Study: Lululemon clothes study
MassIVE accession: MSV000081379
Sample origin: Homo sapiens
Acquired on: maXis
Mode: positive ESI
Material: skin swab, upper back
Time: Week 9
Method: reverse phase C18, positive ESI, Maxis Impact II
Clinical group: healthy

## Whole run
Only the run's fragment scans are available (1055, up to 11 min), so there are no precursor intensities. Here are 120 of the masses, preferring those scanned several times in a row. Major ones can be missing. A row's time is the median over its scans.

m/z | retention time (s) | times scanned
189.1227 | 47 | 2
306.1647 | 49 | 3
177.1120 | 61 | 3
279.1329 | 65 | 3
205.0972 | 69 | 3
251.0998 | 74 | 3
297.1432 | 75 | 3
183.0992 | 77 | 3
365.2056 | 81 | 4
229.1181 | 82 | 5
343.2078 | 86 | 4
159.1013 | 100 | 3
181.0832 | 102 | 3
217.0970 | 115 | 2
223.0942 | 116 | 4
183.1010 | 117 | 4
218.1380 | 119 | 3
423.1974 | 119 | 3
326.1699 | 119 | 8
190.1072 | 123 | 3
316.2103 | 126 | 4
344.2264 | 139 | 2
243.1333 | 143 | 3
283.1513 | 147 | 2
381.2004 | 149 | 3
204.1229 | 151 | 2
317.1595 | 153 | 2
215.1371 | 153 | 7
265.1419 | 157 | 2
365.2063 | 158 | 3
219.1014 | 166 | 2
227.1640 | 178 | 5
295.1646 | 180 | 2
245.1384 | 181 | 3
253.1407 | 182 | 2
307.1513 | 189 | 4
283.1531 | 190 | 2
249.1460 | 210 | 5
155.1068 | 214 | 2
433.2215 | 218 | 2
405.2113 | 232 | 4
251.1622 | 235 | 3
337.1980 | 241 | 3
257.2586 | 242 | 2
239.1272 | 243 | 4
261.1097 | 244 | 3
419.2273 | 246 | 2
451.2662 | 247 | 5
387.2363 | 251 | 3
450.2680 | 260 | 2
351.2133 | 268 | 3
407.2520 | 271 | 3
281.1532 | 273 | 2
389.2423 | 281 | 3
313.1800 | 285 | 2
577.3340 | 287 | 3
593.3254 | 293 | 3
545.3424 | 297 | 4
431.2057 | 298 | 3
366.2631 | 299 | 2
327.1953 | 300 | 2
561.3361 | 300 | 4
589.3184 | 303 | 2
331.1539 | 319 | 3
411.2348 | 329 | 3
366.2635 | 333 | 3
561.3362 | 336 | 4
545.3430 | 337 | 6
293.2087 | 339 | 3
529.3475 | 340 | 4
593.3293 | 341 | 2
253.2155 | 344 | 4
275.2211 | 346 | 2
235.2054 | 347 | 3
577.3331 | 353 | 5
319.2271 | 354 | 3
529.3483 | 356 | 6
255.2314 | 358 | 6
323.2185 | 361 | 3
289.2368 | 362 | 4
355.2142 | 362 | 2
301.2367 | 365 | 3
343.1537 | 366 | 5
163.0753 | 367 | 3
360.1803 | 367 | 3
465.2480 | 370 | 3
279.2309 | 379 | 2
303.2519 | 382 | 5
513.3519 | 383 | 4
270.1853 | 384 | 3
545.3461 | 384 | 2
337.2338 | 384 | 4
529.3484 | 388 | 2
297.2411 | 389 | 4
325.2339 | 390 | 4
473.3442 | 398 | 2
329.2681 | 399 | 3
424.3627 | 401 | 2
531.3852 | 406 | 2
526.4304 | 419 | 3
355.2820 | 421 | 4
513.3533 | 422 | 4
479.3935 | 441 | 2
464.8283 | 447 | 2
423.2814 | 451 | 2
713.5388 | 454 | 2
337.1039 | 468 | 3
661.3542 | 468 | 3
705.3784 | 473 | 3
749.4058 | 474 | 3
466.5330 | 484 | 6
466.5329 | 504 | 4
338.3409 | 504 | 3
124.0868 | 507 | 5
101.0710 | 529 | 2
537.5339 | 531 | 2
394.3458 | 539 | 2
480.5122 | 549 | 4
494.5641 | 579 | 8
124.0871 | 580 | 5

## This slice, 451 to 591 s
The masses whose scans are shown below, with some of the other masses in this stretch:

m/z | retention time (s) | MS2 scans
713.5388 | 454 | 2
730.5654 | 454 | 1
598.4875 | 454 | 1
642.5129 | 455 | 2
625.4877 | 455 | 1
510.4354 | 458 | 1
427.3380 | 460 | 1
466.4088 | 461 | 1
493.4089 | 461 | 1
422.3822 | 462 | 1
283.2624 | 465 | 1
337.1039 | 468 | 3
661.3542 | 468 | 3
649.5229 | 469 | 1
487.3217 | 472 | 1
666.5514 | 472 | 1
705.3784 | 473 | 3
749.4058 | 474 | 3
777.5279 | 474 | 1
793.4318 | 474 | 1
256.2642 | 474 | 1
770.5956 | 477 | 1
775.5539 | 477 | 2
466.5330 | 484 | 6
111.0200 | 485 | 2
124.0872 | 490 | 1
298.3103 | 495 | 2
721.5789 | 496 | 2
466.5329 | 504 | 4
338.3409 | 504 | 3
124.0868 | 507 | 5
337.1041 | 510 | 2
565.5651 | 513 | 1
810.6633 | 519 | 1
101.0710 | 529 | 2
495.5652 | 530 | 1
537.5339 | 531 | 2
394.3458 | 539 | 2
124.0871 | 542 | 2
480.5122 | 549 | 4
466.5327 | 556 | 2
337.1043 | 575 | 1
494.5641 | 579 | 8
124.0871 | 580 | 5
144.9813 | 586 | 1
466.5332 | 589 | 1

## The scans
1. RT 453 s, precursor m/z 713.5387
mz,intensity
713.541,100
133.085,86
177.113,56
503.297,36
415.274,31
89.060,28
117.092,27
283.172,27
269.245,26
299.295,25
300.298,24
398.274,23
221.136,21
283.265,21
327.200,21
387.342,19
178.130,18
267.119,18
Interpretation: Tentative composition C37H77O12+.
Chance of each structure for C37H76O12 [M+H]+: CCCCCCCCCCCCCCCOCCOCCOCCOCCOCCOCCOCCOCCOCCOCCOCCO (0.29); none of these (0.71)
Annotated peaks: 89.060 = C4H9O2+; 117.092 = C6H13O2+; 133.085 = C6H13O3+; 177.113 = C8H17O4+; 221.136 = C10H21O5+; 269.245 = C17H33O2+; 283.265 = C18H35O2+; 299.295 = C19H39O2+; 327.200 = C14H31O8+; 713.541 = precursor

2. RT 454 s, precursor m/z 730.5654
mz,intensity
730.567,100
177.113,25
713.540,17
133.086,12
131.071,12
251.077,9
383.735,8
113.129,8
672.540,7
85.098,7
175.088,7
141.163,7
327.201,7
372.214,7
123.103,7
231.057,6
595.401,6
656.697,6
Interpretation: Tentative composition C37H80NO12+.

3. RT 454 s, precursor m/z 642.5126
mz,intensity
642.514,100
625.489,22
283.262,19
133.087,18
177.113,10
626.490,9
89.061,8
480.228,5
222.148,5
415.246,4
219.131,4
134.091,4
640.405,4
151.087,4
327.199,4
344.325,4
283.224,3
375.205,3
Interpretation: Tentative composition C33H72NO10+. This scan alone may not settle the call.
Annotated peaks: 89.061 = C4H9O2+; 133.087 = C6H13O3+; 177.113 = C8H17O4+; 222.148 = C13H20NO2+; 283.224 = C17H31O3+; 283.262 = C18H35O2+; 625.489 = C33H69O10+; 642.514 = precursor

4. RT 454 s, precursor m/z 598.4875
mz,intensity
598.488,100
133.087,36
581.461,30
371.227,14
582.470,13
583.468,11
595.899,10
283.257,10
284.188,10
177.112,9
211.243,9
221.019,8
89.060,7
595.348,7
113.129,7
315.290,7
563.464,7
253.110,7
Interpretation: Tentative composition C31H68NO9+. This scan alone may not settle the call.

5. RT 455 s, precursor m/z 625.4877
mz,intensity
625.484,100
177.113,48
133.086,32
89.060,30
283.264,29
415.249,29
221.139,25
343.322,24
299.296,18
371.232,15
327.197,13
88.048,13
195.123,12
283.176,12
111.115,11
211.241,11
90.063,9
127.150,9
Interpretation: Tentative composition C33H69O10+.
Chance of each structure for C33H68O10 [M+H]+: CCCCCCCCCCCCCCCOCCOCCOCCOCCOCCOCCOCCOCCOCCO (0.08); CC(C)(C)OCCCCCCCCCCCCCOCCOCCOCCOCCOCCOCCOCCOCCO (0.05); CCCCCCCCCCCCCOCC(CC)OCCOCCOCCOCCOCCOCCOCCOCCO (0.04); CCCCCCCCCCCCCOCCC(C)OCCOCCOCCOCCOCCOCCOCCOCCO (0.04); CCCCCCCCCCCCCOC(C)C(C)OCCOCCOCCOCCOCCOCCOCCOCCO (0.03); none of these (0.76)
Annotated peaks: 89.060 = C4H9O2+; 133.086 = C6H13O3+; 177.113 = C8H17O4+; 195.123 = C8H19O5+; 211.241 = C15H31+; 221.139 = C10H21O5+; 283.176 = C12H27O7+; 283.264 = C18H35O2+; 299.296 = C19H39O2+; 343.322 = C21H43O3+; 415.249 = C18H39O10+; 625.484 = precursor

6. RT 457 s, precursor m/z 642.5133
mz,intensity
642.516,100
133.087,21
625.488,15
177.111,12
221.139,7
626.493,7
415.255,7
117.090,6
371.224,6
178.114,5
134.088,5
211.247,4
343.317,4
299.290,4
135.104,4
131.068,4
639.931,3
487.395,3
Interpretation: Ion C33H72NO10+, likely [M+NH4]+ of C33H68O10; structure open. Likely class: Organooxygen compounds.
Annotated peaks: 117.090 = C6H13O2+; 133.087 = C6H13O3+; 177.111 = C8H17O4+; 221.139 = C10H21O5+; 343.317 = C21H43O3+; 371.224 = C16H35O9+; 415.255 = C18H39O10+; 625.488 = C33H69O10+; 642.516 = precursor

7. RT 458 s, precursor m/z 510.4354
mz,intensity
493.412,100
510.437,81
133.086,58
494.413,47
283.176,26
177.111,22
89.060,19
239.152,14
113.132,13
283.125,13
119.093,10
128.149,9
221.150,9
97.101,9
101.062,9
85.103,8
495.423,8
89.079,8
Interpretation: Composition C27H60NO7+; not identified further. Another ion of the same compound would help confirm this.
Annotated peaks: 85.103 = C6H13+; 97.101 = C7H13+; 113.132 = C8H17+; 283.176 = C12H27O7+; 493.412 = C27H57O7+; 510.437 = precursor

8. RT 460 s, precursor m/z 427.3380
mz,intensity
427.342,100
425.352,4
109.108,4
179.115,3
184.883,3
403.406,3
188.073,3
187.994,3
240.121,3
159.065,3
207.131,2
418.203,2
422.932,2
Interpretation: Tentative composition C23H48NaO5+. Another ion of the same compound would help confirm this.

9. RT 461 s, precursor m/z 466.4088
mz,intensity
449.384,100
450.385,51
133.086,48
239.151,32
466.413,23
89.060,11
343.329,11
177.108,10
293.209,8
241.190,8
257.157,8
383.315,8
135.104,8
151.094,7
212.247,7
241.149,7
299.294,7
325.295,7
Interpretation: Tentative composition C25H56NO6+. Another ion of the same compound would help confirm this.
Annotated peaks: 449.384 = C25H53O6+; 466.413 = precursor

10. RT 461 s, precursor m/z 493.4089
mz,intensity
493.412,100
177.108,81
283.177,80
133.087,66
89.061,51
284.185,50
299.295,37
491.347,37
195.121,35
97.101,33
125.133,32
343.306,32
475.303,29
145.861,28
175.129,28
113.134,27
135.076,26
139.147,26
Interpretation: Composition C27H57O7+; not identified further. This scan alone may not settle the call.

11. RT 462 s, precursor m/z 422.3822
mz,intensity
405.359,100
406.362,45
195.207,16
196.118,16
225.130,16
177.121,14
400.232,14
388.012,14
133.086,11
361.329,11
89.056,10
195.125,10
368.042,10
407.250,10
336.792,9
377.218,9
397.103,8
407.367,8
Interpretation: Tentative composition C23H52NO5+. This scan alone may not settle the call.

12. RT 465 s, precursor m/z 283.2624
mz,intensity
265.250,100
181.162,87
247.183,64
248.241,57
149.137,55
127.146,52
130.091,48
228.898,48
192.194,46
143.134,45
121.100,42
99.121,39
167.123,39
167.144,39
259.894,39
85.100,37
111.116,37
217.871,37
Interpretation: Composition C18H35O2+; not identified further. Some main peaks are unassigned, so the spectrum may be mixed.

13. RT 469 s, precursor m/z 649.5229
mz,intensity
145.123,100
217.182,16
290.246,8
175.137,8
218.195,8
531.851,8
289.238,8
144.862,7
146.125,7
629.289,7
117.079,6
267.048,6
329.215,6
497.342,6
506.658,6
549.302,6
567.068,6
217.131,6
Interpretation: Tentative composition C36H73O9+. This scan alone may not settle the call.
Annotated peaks: 145.123 = C8H17O2+; 217.182 = C12H25O3+; 289.238 = C16H33O4+; 329.215 = C21H29O3+

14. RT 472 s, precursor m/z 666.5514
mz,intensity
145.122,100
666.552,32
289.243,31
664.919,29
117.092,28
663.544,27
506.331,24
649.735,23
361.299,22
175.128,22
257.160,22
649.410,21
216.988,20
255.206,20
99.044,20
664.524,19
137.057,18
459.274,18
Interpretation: Tentative composition C36H76NO9+. This scan alone may not settle the call.

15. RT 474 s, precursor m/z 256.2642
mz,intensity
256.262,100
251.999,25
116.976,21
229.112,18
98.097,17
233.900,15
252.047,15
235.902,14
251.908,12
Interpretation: Tentative composition C16H34NO+. This scan alone may not settle the call.

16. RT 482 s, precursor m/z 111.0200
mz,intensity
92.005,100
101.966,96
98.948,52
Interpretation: Tentative composition C2H8O3P+. This scan alone may not settle the call. Some main peaks are unassigned, so the spectrum may be mixed.

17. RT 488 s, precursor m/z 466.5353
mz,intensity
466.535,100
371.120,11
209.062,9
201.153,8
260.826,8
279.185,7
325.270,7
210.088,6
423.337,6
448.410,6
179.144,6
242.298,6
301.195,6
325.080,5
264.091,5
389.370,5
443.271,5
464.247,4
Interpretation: Tentative composition C32H68N+. This scan alone may not settle the call.

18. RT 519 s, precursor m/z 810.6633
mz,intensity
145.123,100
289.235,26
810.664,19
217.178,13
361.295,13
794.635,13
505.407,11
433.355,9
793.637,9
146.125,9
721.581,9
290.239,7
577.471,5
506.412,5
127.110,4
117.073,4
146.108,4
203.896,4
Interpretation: Tentative composition C44H92NO11+.
Chance of each structure for C44H88O11 [M+NH4]+: C1CCOCCCCOCCCCOCCCCOCCCCOCCCCOCCCCOCCCCOCCCCOCCCCOCCCCOC1 (0.44); none of these (0.56)
Annotated peaks: 145.123 = C8H17O2+; 217.178 = C12H25O3+; 289.235 = C16H33O4+; 361.295 = C20H41O5+; 433.355 = C24H49O6+; 505.407 = C28H57O7+; 577.471 = C32H65O8+; 721.581 = C40H81O10+; 793.637 = C44H89O11+; 794.635 = C43H88NO11+; 810.664 = precursor

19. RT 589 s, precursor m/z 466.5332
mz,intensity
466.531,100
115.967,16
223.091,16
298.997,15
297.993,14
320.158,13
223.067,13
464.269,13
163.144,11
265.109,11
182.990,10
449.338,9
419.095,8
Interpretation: Tentative composition C32H68N+. This scan alone may not settle the call.

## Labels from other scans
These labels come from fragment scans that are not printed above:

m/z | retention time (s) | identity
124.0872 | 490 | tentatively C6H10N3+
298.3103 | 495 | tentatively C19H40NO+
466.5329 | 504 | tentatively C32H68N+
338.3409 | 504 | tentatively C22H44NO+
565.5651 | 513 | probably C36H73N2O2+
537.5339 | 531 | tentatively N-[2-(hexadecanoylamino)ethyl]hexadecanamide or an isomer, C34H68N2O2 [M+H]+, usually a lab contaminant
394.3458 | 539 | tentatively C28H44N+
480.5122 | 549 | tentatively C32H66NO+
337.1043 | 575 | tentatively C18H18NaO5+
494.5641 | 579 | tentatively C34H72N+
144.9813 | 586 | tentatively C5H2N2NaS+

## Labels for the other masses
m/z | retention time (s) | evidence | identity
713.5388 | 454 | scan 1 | tentatively C37H77O12+
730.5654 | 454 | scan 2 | tentatively C37H80NO12+
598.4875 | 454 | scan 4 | tentatively C31H68NO9+
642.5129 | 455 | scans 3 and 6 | probably C33H68O10 [M+NH4]+
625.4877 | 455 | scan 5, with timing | probably [M+H]+ of the molecule that gives 642.5129 (C33H68O10)
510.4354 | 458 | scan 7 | probably C27H60NO7+
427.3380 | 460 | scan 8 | tentatively C23H48NaO5+
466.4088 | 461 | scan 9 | tentatively C25H56NO6+
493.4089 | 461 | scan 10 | probably C27H57O7+
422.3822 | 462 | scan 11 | tentatively C23H52NO5+
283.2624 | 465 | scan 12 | probably C18H35O2+ (the spectrum may be mixed)
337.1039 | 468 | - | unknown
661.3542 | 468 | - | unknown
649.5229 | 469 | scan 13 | tentatively C36H73O9+
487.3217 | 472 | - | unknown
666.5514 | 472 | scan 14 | tentatively C36H76NO9+
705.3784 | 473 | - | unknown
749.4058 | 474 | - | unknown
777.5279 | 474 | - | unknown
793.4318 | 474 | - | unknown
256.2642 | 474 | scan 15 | tentatively C16H34NO+
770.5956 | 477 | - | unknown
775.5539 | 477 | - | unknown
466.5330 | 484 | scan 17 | tentatively C32H68N+
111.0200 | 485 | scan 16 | tentatively C2H8O3P+ (the spectrum may be mixed)
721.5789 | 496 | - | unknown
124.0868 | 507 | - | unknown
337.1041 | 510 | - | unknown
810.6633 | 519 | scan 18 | tentatively C44H92NO11+
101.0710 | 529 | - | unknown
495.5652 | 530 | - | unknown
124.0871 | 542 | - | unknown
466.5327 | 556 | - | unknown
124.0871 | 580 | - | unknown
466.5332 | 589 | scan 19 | tentatively C32H68N+

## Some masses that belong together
- At 455 s, 2 masses probably come from one molecule, C33H68O10: 642.5129 [M+NH4]+ and 625.4877 [M+H]+.